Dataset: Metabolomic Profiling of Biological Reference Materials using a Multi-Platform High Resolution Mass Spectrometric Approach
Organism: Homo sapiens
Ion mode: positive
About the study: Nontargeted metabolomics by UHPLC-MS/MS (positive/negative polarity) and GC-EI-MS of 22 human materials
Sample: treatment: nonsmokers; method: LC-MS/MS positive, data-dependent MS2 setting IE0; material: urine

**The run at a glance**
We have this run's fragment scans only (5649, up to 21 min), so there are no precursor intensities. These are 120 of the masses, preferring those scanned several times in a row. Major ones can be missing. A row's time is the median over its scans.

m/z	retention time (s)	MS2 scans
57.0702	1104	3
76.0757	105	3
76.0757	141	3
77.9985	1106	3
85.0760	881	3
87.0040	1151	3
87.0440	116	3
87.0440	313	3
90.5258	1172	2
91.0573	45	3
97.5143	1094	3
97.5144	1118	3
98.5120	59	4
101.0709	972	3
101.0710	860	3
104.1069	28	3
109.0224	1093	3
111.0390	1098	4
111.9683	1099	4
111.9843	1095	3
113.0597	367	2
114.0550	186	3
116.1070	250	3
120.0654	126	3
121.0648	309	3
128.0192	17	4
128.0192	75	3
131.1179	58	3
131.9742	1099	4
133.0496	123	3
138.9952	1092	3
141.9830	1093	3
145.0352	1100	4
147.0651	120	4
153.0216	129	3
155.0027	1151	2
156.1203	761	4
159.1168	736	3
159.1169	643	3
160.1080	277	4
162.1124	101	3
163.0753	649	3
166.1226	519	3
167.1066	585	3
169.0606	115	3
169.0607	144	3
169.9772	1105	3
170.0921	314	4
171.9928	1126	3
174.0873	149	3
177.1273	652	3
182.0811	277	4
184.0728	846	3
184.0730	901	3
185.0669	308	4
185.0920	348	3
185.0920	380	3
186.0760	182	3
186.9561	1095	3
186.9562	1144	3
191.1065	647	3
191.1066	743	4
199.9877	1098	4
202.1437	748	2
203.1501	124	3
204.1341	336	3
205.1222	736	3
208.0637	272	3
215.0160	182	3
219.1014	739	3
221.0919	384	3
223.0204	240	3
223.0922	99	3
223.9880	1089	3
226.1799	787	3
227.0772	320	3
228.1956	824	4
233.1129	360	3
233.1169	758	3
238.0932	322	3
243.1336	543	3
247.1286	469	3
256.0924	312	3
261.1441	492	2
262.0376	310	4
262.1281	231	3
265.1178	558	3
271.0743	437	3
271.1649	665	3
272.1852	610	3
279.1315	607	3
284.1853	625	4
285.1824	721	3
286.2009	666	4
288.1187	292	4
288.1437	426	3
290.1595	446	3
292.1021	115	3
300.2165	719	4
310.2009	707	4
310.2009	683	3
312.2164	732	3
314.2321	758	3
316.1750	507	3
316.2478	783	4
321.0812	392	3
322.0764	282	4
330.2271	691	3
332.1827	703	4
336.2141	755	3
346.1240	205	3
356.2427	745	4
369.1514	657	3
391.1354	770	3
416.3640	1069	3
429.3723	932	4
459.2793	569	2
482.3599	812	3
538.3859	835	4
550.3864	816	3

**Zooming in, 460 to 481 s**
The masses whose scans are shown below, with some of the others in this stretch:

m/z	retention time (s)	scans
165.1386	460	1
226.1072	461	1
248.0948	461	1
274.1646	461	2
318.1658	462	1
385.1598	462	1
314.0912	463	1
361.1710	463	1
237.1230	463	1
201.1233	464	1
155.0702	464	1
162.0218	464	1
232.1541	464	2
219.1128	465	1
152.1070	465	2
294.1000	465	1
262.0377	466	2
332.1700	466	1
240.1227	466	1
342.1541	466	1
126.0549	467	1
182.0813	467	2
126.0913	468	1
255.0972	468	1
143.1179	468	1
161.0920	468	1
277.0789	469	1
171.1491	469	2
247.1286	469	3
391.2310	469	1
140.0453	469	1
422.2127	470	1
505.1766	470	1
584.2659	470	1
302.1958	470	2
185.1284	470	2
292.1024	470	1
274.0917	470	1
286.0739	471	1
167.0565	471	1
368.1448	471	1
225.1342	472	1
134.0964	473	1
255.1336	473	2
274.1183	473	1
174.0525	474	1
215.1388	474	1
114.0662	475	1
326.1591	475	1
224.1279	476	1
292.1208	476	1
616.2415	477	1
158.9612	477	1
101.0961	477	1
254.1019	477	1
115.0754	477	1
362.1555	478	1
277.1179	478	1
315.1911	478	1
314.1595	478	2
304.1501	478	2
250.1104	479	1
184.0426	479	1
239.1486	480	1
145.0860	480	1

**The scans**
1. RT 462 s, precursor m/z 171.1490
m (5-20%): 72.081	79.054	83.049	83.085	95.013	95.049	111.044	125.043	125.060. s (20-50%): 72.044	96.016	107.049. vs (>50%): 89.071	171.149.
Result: C9H19N2O+; most likely C9H18N2O as [M+H]+. No structure assigned. (p = 0.84).
Assigned peaks: 72.044 = C3H6NO+ (C6H13N lost); 72.081 = C4H10N+ (C5H9NO lost); 79.054 = C6H7+; 83.049 = C5H7O+ (C4H12N2 lost); 83.085 = C6H11+ (C3H8N2O lost); 89.071 = C3H9N2O+ (C6H10 lost); 171.149 = C9H19N2O+ (precursor)

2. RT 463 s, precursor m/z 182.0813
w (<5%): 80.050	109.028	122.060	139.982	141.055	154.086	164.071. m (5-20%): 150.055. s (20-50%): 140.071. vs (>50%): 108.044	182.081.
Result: Composition C9H12NO3+; not identified further. (p = 1.00).
Assigned peaks: 108.044 = C6H6NO+ (C3H6O2 lost); 140.071 = C7H10NO2+ (C2H2O lost); 150.055 = C8H8NO2+ (CH4O lost); 182.081 = C9H12NO3+ (precursor)

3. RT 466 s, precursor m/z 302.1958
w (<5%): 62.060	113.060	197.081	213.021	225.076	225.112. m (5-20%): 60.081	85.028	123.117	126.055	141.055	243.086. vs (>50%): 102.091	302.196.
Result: C15H28NO5+; most likely C15H27NO5 as [M+H]+. No structure assigned. (p = 0.71).
Ranked candidates for C15H27NO5 [M+H]+: CC1(C)CC(OC(=O)CCC(=O)O)CC(C)(C)N1CCO 24%; something else 76%
Assigned peaks: 60.081 = C3H10N+; 62.060 = C2H8NO+; 85.028 = C4H5O2+; 102.091 = C5H12NO+; 113.060 = C6H9O2+ (C9H19NO3 lost); 123.117 = C9H15+ (C6H13NO5 lost); 126.055 = C6H8NO2+ (C9H20O3 lost); 141.055 = C7H9O3+ (C8H19NO2 lost); 225.112 = C12H17O4+; 302.196 = C15H28NO5+ (precursor)

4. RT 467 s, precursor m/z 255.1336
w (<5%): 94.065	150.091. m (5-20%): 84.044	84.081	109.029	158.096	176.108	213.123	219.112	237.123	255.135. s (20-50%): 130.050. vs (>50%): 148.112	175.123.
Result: C12H19N2O4+; most likely C12H18N2O4 as [M+H]+. No structure assigned. (p = 0.94). Likely class: Carboxylic acids and derivatives.
Ranked candidates for C12H18N2O4 [M+H]+: pyrraline, NC(CCCCn1c(C=O)ccc1CO)C(=O)O 20%; CCC=CC=CC(=O)NC(CCC(N)=O)C(=O)O (in silico) 3%; something else 77%
Assigned peaks: 84.044 = C4H6NO+ (C8H13NO3 lost); 84.081 = C5H10N+ (C7H9NO4 lost); 94.065 = C6H8N+ (C6H11NO4 lost); 109.029 = C6H5O2+ (C6H14N2O2 lost); 130.050 = C5H8NO3+ (C7H11NO lost); 148.112 = C10H14N+ (C2H5NO4 lost); 150.091 = C9H12NO+ (C3H7NO3 lost); 158.096 = C11H12N+; 175.123 = C11H15N2+ (CH4O4 lost); 176.108 = C11H14NO+ (CH5NO3 lost); 213.123 = C10H17N2O3+ (C2H2O lost); 219.112 = C12H15N2O2+ (2 H2O lost); 237.123 = C12H17N2O3+ (H2O lost); 255.135 = C12H19N2O4+ (precursor)

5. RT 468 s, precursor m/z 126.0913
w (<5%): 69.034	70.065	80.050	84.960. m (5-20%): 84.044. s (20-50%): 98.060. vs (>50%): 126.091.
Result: Composition C7H12NO+; not identified further. Possibly formed in the source. (p = 0.99).
Assigned peaks: 70.065 = C4H8N+ (C3H4O lost); 84.044 = C4H6NO+ (C3H6 lost); 98.060 = C5H8NO+ (C2H4 lost); 126.091 = C7H12NO+ (precursor)

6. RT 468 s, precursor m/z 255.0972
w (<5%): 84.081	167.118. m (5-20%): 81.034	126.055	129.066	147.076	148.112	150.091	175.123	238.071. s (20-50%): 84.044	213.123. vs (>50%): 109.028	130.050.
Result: Composition C11H15N2O5+; not identified further. (p = 1.00). Likely class: Carboxylic acids and derivatives.
Assigned peaks: 81.034 = C5H5O+ (C6H10N2O4 lost); 84.044 = C4H6NO+ (C7H9NO4 lost); 84.081 = C5H10N+ (C6H5NO5 lost); 109.028 = C6H5O2+ (C5H10N2O3 lost); 126.055 = C6H8NO2+ (C5H7NO3 lost); 129.066 = C5H9N2O2+ (C6H6O3 lost); 130.050 = C5H8NO3+ (C6H7NO2 lost); 147.076 = C5H11N2O3+ (C6H4O2 lost); 148.112 = C10H14N+ (CHNO5 lost); 150.091 = C9H12NO+ (C2H3NO4 lost); 238.071 = C11H12NO5+ (NH3 lost)

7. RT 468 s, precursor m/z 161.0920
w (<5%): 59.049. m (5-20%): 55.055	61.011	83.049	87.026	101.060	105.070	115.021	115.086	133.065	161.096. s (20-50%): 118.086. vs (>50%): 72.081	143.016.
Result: C6H13N2O3+; most likely C6H12N2O3 as [M+H]+. No structure assigned. (p = 1.00). Likely class: Carboxylic acids and derivatives.
Ranked candidates for C6H12N2O3 [M+H]+: N-carbamoyl-valine, CC(C)C(NC(N)=O)C(=O)O 47%; something else 53%
Assigned peaks: 55.055 = C4H7+ (C2H6N2O3 lost); 72.081 = C4H10N+ (C2H3NO3 lost); 83.049 = C5H7O+ (CH6N2O2 lost); 101.060 = C5H9O2+ (CH4N2O lost); 115.086 = C5H11N2O+ (CH2O2 lost); 118.086 = C5H12NO2+ (HNCO lost)

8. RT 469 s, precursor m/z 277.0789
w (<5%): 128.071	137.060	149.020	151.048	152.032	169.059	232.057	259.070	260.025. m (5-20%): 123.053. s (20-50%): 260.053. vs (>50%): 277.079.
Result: C11H14N2NaO5+; most likely C11H14N2O5 as [M+Na]+. No structure assigned. (p = 0.99). Likely class: Carboxylic acids and derivatives.
Ranked candidates for C11H14N2O5 [M+Na]+: Cc1occc1C(=O)NC(CCC(N)=O)C(=O)O 13%; 5-amino-2-[[2-(furan-2-yl)acetyl]amino]-5-oxopentanoic acid, NC(=O)CCC(NC(=O)Cc1ccco1)C(=O)O (in silico) 12%; something else 75%
Assigned peaks: 123.053 = C4H8N2NaO+ (C7H6O4 lost); 128.071 = C6H10NO2+ (C5H4NNaO3 lost); 137.060 = C8H9O2+ (C3H5N2NaO3 lost); 149.020 = C6H6NaO3+ (C5H8N2O2 lost); 151.048 = C5H8N2NaO2+ (C6H6O3 lost); 152.032 = C5H7NNaO3+ (C6H7NO2 lost); 169.059 = C5H10N2NaO3+ (C6H4O2 lost); 232.057 = C10H11NNaO4+ (CH3NO lost); 260.053 = C11H11NNaO5+ (NH3 lost); 277.079 = C11H14N2NaO5+ (precursor)

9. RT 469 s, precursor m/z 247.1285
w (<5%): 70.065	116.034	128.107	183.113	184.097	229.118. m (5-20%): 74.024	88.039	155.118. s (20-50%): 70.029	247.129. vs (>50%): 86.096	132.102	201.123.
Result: C10H19N2O5+; most likely C10H18N2O5 as [M+H]+. No structure assigned. (p = 0.99).
Ranked candidates for C10H18N2O5 [M+H]+: beta-Aspartylleucine, CC(C)CC(NC(=O)CC(N)C(=O)O)C(=O)O 43%; Asp-Ile, CCC(C)C(NC(=O)C(N)CC(=O)O)C(=O)O 3%; something else 54%
Assigned peaks: 70.029 = C3H4NO+ (C7H15NO4 lost); 74.024 = C2H4NO2+ (C8H15NO3 lost); 86.096 = C5H12N+ (C5H7NO5 lost); 88.039 = C3H6NO2+ (C7H13NO3 lost); 132.102 = C6H14NO2+ (C4H5NO3 lost); 155.118 = C8H15N2O+ (C2H4O4 lost); 201.123 = C9H17N2O3+ (CH2O2 lost); 247.129 = C10H19N2O5+ (precursor)

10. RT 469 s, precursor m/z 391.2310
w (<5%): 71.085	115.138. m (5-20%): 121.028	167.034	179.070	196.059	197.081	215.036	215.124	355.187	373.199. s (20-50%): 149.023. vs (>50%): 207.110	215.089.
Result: Likely N-[3-(2-oxopyrrolidin-1-yl)propyl]acetamide, CC(=O)NCCCN1CCCC1=O (C9H16N2O2, [2M+Na]+). This ion alone may not settle the call. (p = 0.72).
Assigned peaks: 71.085 = C5H11+; 121.028 = C7H5O2+; 149.023 = C8H5O3+; 179.070 = C10H11O3+; 197.081 = C10H13O4+ (C8H19N4Na lost); 207.110 = C9H16N2NaO2+ (C9H16N2O2 lost); 215.089 = C9H12N4NaO+ (C9H20O3 lost)

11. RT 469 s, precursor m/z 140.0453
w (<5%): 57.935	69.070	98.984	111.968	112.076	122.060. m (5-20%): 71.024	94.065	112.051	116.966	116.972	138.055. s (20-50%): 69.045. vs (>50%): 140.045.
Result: Ion formula probably C5H6N3O2+.

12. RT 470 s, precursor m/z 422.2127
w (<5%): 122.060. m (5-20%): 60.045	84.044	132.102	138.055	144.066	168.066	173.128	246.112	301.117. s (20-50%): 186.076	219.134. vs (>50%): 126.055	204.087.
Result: C17H32N3O9+; most likely C17H31N3O9 as [M+H]+. No structure assigned. (p = 0.90). Likely class: Organooxygen compounds.
Ranked candidates for C17H31N3O9 [M+H]+: CC(=O)NC1C(OC(C)C(N)C(=O)NC(C(=O)O)C(C)C)OC(CO)C(O)C1O (in silico) 17%; something else 83%
Assigned peaks: 60.045 = C2H6NO+; 84.044 = C4H6NO+; 126.055 = C6H8NO2+; 132.102 = C6H14NO2+; 138.055 = C7H8NO2+; 144.066 = C6H10NO3+; 168.066 = C8H10NO3+; 173.128 = C8H17N2O2+; 186.076 = C8H12NO4+; 204.087 = C8H14NO5+; 219.134 = C9H19N2O4+; 246.112 = C14H16NO3+

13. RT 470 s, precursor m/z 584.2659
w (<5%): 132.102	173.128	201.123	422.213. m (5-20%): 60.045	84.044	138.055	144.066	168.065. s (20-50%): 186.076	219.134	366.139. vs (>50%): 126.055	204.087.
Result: C23H42N3O14+; most likely C23H41N3O14 as [M+H]+. No structure assigned. (p = 0.96).
Assigned peaks: 60.045 = C2H6NO+; 84.044 = C4H6NO+; 126.055 = C6H8NO2+; 132.102 = C6H14NO2+; 138.055 = C7H8NO2+; 144.066 = C6H10NO3+; 168.065 = C8H10NO3+; 186.076 = C8H12NO4+; 204.087 = C8H14NO5+; 219.134 = C9H19N2O4+; 366.139 = C14H24NO10+; 422.213 = C17H32N3O9+ (C6H10O5 lost)

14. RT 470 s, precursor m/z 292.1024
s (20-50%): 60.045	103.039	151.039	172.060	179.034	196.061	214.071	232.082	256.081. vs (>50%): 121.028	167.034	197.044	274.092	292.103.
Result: Composition C11H18NO8+; not identified further. (p = 1.00). Likely class: Organooxygen compounds.
Assigned peaks: 60.045 = C2H6NO+; 103.039 = C4H7O3+ (C7H11NO5 lost); 121.028 = C7H5O2+; 151.039 = C8H7O3+; 167.034 = C8H7O4+; 172.060 = C7H10NO4+ (C4H8O4 lost); 179.034 = C9H7O4+; 196.061 = C9H10NO4+; 197.044 = C9H9O5+; 214.071 = C9H12NO5+ (C2H6O3 lost); 232.082 = C9H14NO6+ (C2H4O2 lost); 256.081 = C11H14NO6+ (2 H2O lost); 274.092 = C11H16NO7+ (H2O lost); 292.103 = C11H18NO8+ (precursor)

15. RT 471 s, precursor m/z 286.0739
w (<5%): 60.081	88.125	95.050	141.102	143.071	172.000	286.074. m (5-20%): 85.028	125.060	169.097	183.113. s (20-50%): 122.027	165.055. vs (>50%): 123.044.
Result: C12H16NO5S+; most likely C12H15NO5S as [M+H]+. No structure assigned. (p = 0.97). Likely class: Carboxylic acids and derivatives.
Ranked candidates for C12H15NO5S [M+H]+: O=C(O)C(CS)NC(Cc1ccc(O)cc1)C(=O)O 13%; NC(CSC(CC(=O)O)c1ccc(O)cc1)C(=O)O (in silico) 13%; something else 74%
Assigned peaks: 60.081 = C3H10N+; 85.028 = C4H5O2+; 122.027 = C3H8NO2S+ (C9H8O3 lost); 123.044 = C7H7O2+ (C5H9NO3S lost); 125.060 = C7H9O2+ (C5H7NO3S lost); 143.071 = C7H11O3+ (C5H5NO2S lost); 165.055 = C9H9O3+ (C3H7NO2S lost); 286.074 = C12H16NO5S+ (precursor)

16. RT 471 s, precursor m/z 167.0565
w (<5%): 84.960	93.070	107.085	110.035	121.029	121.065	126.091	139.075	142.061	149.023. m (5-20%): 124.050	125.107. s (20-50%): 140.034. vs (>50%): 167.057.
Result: Composition C6H7N4O2+; not identified further. This scan alone may not settle the call.

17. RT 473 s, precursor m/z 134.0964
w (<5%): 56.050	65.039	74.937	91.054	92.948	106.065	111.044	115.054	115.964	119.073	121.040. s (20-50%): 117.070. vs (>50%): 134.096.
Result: Composition C9H12N+; not identified further. (p = 0.97).
Assigned peaks: 56.050 = C3H6N+ (C6H6 lost); 91.054 = C7H7+ (C2H5N lost); 117.070 = C9H9+ (NH3 lost); 134.096 = C9H12N+ (precursor)

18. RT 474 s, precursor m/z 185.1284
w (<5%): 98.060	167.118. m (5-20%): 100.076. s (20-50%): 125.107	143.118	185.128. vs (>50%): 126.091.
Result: Elutes with scan 10, and the two masses fit one molecule, C9H16N2O2, as [2M+Na]+ there and [M+H]+ here. So this ion is probably C9H17N2O2+.
Assigned peaks: 100.076 = C5H10NO+ (C4H7NO lost); 125.107 = C7H13N2+ (C2H4O2 lost); 126.091 = C7H12NO+ (C2H5NO lost); 143.118 = C7H15N2O+ (C2H2O lost); 185.128 = C9H17N2O2+ (precursor)

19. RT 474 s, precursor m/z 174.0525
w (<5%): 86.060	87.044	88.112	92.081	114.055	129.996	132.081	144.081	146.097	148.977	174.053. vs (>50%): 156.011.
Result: Ion formula probably C8H9NNaO2+. This ion alone may not settle the call.

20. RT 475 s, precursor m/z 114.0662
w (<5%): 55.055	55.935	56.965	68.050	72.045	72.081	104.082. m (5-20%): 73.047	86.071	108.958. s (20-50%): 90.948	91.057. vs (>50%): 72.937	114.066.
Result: Ion formula probably C4H8N3O+. This spectrum alone may not be enough to confirm it. Some main peaks are unassigned, so the spectrum may be mixed.

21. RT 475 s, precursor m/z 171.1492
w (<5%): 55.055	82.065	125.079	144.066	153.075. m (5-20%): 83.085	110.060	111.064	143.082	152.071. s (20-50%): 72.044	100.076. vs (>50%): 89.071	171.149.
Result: C9H19N2O+; most likely C9H18N2O as [M+H]+. No structure assigned. (p = 0.98).
Assigned peaks: 55.055 = C4H7+ (C5H12N2O lost); 72.044 = C3H6NO+ (C6H13N lost); 82.065 = C5H8N+ (C4H11NO lost); 83.085 = C6H11+ (C3H8N2O lost); 89.071 = C3H9N2O+ (C6H10 lost); 100.076 = C5H10NO+ (C4H9N lost); 171.149 = C9H19N2O+ (precursor)

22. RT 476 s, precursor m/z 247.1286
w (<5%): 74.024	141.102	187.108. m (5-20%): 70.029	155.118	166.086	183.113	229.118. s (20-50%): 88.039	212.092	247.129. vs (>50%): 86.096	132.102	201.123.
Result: Composition C10H19N2O5+; not identified further. (p = 1.00).
Assigned peaks: 70.029 = C3H4NO+ (C7H15NO4 lost); 74.024 = C2H4NO2+ (C8H15NO3 lost); 86.096 = C5H12N+ (C5H7NO5 lost); 88.039 = C3H6NO2+ (C7H13NO3 lost); 132.102 = C6H14NO2+ (C4H5NO3 lost); 141.102 = C7H13N2O+ (C3H6O4 lost); 155.118 = C8H15N2O+ (C2H4O4 lost); 166.086 = C9H12NO2+; 183.113 = C9H15N2O2+ (CH2O2 + H2O lost); 187.108 = C8H15N2O3+ (C2H4O2 lost); 201.123 = C9H17N2O3+ (CH2O2 lost); 212.092 = C10H14NO4+ (H2O + NH3 lost); 229.118 = C10H17N2O4+ (H2O lost); 247.129 = C10H19N2O5+ (precursor)

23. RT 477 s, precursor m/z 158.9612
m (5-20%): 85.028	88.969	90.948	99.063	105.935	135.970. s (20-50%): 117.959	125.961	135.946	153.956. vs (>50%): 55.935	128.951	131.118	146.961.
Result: Reads as inorganic or metal-containing ion. (p = 0.80)

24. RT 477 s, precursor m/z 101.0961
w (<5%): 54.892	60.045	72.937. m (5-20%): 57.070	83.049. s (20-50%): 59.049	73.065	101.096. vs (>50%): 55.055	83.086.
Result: C6H13O+; most likely C6H12O as [M+H]+. No structure assigned. (p = 0.79).
Assigned peaks: 55.055 = C4H7+ (C2H6O lost); 57.070 = C4H9+ (C2H4O lost); 59.049 = C3H7O+ (C3H6 lost); 73.065 = C4H9O+ (C2H4 lost); 83.086 = C6H11+ (H2O lost); 101.096 = C6H13O+ (precursor)

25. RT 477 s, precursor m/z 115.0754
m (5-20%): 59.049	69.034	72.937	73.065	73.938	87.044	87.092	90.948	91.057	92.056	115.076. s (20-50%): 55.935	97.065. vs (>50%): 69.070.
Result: C6H11O2+; most likely C6H10O2 as [M+H]+. No structure assigned. (p = 0.95). Likely class: Lactones.
Ranked candidates for C6H10O2 [M+H]+: Caprolactone, O=C1CCCCCO1 25%; something else 75%
Assigned peaks: 59.049 = C3H7O+ (C3H4O lost); 69.034 = C4H5O+ (C2H6O lost); 69.070 = C5H9+ (CH2O2 lost); 73.065 = C4H9O+ (C2H2O lost); 87.044 = C4H7O2+ (C2H4 lost); 97.065 = C6H9O+ (H2O lost); 115.076 = C6H11O2+ (precursor)

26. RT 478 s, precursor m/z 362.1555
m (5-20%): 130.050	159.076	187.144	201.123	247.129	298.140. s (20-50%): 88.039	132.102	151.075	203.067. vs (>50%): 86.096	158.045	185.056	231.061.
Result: C14H24N3O8+; most likely C14H23N3O8 as [M+H]+. No structure assigned. (p = 0.98). Likely class: Polypeptides.
Ranked candidates for C14H23N3O8 [M+H]+: Asp-Asp-Leu, CC(C)CC(NC(=O)C(CC(=O)O)NC(=O)C(N)CC(=O)O)C(=O)O 14%; Asp-Asp-Ile, CCC(C)C(NC(=O)C(CC(=O)O)NC(=O)C(N)CC(=O)O)C(=O)O 13%; something else 73%
Assigned peaks: 86.096 = C5H12N+; 88.039 = C3H6NO2+; 130.050 = C5H8NO3+; 132.102 = C6H14NO2+; 151.075 = C9H11O2+; 158.045 = C6H8NO4+; 159.076 = C6H11N2O3+; 185.056 = C7H9N2O4+ (C7H15NO4 lost); 187.144 = C9H19N2O2+ (C5H5NO6 lost); 201.123 = C9H17N2O3+ (C5H7NO5 lost); 203.067 = C7H11N2O5+ (C7H13NO3 lost); 231.061 = C8H11N2O6+ (C6H13NO2 lost); 247.129 = C10H19N2O5+ (C4H5NO3 lost); 298.140 = C13H20N3O5+ (CH2O2 + H2O lost)

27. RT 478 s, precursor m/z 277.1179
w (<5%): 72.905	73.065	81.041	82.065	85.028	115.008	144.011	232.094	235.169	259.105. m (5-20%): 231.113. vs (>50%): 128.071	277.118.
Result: Ion formula probably C14H17N2O4+. (p = 0.78).
Assigned peaks: 128.071 = C6H10NO2+ (C8H7NO2 lost); 231.113 = C13H15N2O2+ (CH2O2 lost); 277.118 = C14H17N2O4+ (precursor)

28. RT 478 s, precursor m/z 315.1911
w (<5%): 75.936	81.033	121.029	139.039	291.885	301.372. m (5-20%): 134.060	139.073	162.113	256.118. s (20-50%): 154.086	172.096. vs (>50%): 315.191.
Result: Composition C15H27N2O5+; not identified further. (p = 0.94).
Assigned peaks: 81.033 = C5H5O+; 121.029 = C7H5O2+; 134.060 = C8H8NO+; 139.039 = C7H7O3+ (C8H20N2O2 lost); 154.086 = C8H12NO2+ (C7H15NO3 lost); 162.113 = C7H16NO3+ (C8H11NO2 lost); 172.096 = C8H14NO3+ (C7H13NO2 lost); 256.118 = C12H18NO5+ (C3H9N lost); 315.191 = C15H27N2O5+ (precursor)

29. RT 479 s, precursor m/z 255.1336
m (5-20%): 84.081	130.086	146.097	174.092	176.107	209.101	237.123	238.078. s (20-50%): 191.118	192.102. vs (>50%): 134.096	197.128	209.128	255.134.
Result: C12H19N2O4+; most likely C12H18N2O4 as [M+H]+. No structure assigned. (p = 0.99).
Ranked candidates for C12H18N2O4 [M+H]+: pyrraline, NC(CCCCn1c(C=O)ccc1CO)C(=O)O 9%; NC(CCCCn1cccc1C(=O)CO)C(=O)O (in silico) 5%; something else 86%
Assigned peaks: 84.081 = C5H10N+ (C7H9NO4 lost); 130.086 = C6H12NO2+ (C6H7NO2 lost); 134.096 = C9H12N+ (C3H7NO4 lost); 146.097 = C10H12N+ (C2H7NO4 lost); 174.092 = C11H12NO+; 176.107 = C11H14NO+ (CH5NO3 lost); 191.118 = C11H15N2O+ (CH2O2 + H2O lost); 192.102 = C11H14NO2+ (CH5NO2 lost); 197.128 = C10H17N2O2+ (C2H2O2 lost); 209.128 = C11H17N2O2+ (CH2O2 lost); 237.123 = C12H17N2O3+ (H2O lost); 255.134 = C12H19N2O4+ (precursor)

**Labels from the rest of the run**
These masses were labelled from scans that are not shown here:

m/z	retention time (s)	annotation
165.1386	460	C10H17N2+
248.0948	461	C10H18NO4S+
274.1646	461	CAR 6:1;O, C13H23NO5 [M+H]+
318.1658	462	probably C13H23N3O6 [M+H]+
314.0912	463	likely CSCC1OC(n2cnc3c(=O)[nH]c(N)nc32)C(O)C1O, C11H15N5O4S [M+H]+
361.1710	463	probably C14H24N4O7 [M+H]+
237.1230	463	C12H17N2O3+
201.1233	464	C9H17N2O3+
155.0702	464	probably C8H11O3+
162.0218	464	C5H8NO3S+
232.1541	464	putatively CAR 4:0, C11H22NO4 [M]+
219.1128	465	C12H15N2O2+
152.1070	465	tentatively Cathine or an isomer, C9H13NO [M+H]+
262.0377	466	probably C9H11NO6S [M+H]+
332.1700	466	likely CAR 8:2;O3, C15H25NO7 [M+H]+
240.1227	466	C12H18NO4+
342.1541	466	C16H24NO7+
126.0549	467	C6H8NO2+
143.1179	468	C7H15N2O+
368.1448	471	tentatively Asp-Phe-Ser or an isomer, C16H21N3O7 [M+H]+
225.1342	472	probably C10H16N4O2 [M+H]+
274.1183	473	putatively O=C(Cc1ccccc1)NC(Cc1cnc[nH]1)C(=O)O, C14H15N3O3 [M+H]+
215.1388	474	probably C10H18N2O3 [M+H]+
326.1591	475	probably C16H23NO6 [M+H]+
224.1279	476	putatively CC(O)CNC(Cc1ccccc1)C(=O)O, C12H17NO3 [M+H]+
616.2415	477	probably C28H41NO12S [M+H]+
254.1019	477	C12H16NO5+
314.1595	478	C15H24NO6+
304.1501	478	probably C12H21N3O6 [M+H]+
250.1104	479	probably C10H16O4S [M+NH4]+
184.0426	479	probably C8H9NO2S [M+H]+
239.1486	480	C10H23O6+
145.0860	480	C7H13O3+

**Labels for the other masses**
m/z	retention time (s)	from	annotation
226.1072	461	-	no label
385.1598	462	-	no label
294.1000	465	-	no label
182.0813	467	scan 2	C9H12NO3+
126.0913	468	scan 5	C7H12NO+
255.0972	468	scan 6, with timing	probably [M+H]+ of the molecule that gives 277.0789 (C11H14N2O5)
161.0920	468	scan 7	probably C6H12N2O3 [M+H]+
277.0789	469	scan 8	probably C11H14N2O5 [M+Na]+
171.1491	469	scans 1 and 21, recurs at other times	probably C9H18N2O [M+H]+ (perhaps background, or a peak's tail)
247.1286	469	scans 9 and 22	probably C10H18N2O5 [M+H]+
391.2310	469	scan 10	likely N-[3-(2-oxopyrrolidin-1-yl)propyl]acetamide, C9H16N2O2 [2M+Na]+
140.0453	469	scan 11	tentatively C5H6N3O2+
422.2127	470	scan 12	probably C17H31N3O9 [M+H]+
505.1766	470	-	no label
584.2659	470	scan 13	probably C23H41N3O14 [M+H]+
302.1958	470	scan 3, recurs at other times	probably C15H27NO5 [M+H]+ (perhaps background, or a peak's tail)
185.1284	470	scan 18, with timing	probably [M+H]+ of the molecule that gives 391.2310 (likely N-[3-(2-oxopyrrolidin-1-yl)propyl]acetamide)
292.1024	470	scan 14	C11H18NO8+
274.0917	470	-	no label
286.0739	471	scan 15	probably C12H15NO5S [M+H]+
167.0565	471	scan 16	probably C6H7N4O2+
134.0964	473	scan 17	C9H12N+
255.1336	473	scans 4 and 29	probably C12H18N2O4 [M+H]+
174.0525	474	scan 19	tentatively C8H9NNaO2+
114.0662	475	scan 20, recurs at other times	tentatively C4H8N3O+ (the spectrum may be mixed) (perhaps background, or a peak's tail)
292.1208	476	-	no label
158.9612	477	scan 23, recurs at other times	probably an inorganic or metal-containing ion (perhaps background, or a peak's tail)
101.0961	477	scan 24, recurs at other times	probably C6H12O [M+H]+ (perhaps background, or a peak's tail)
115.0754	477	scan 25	probably C6H10O2 [M+H]+
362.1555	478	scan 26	probably C14H23N3O8 [M+H]+
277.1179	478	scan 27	tentatively C14H17N2O4+
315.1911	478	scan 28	C15H27N2O5+

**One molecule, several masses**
- At 469 s, 2 masses probably come from one molecule, C11H14N2O5: 277.0789 [M+Na]+ and 255.0972 [M+H]+.
- At 469 s, 2 masses probably come from one molecule, likely N-[3-(2-oxopyrrolidin-1-yl)propyl]acetamide (C9H16N2O2): 391.2310 [2M+Na]+ and 185.1284 [M+H]+.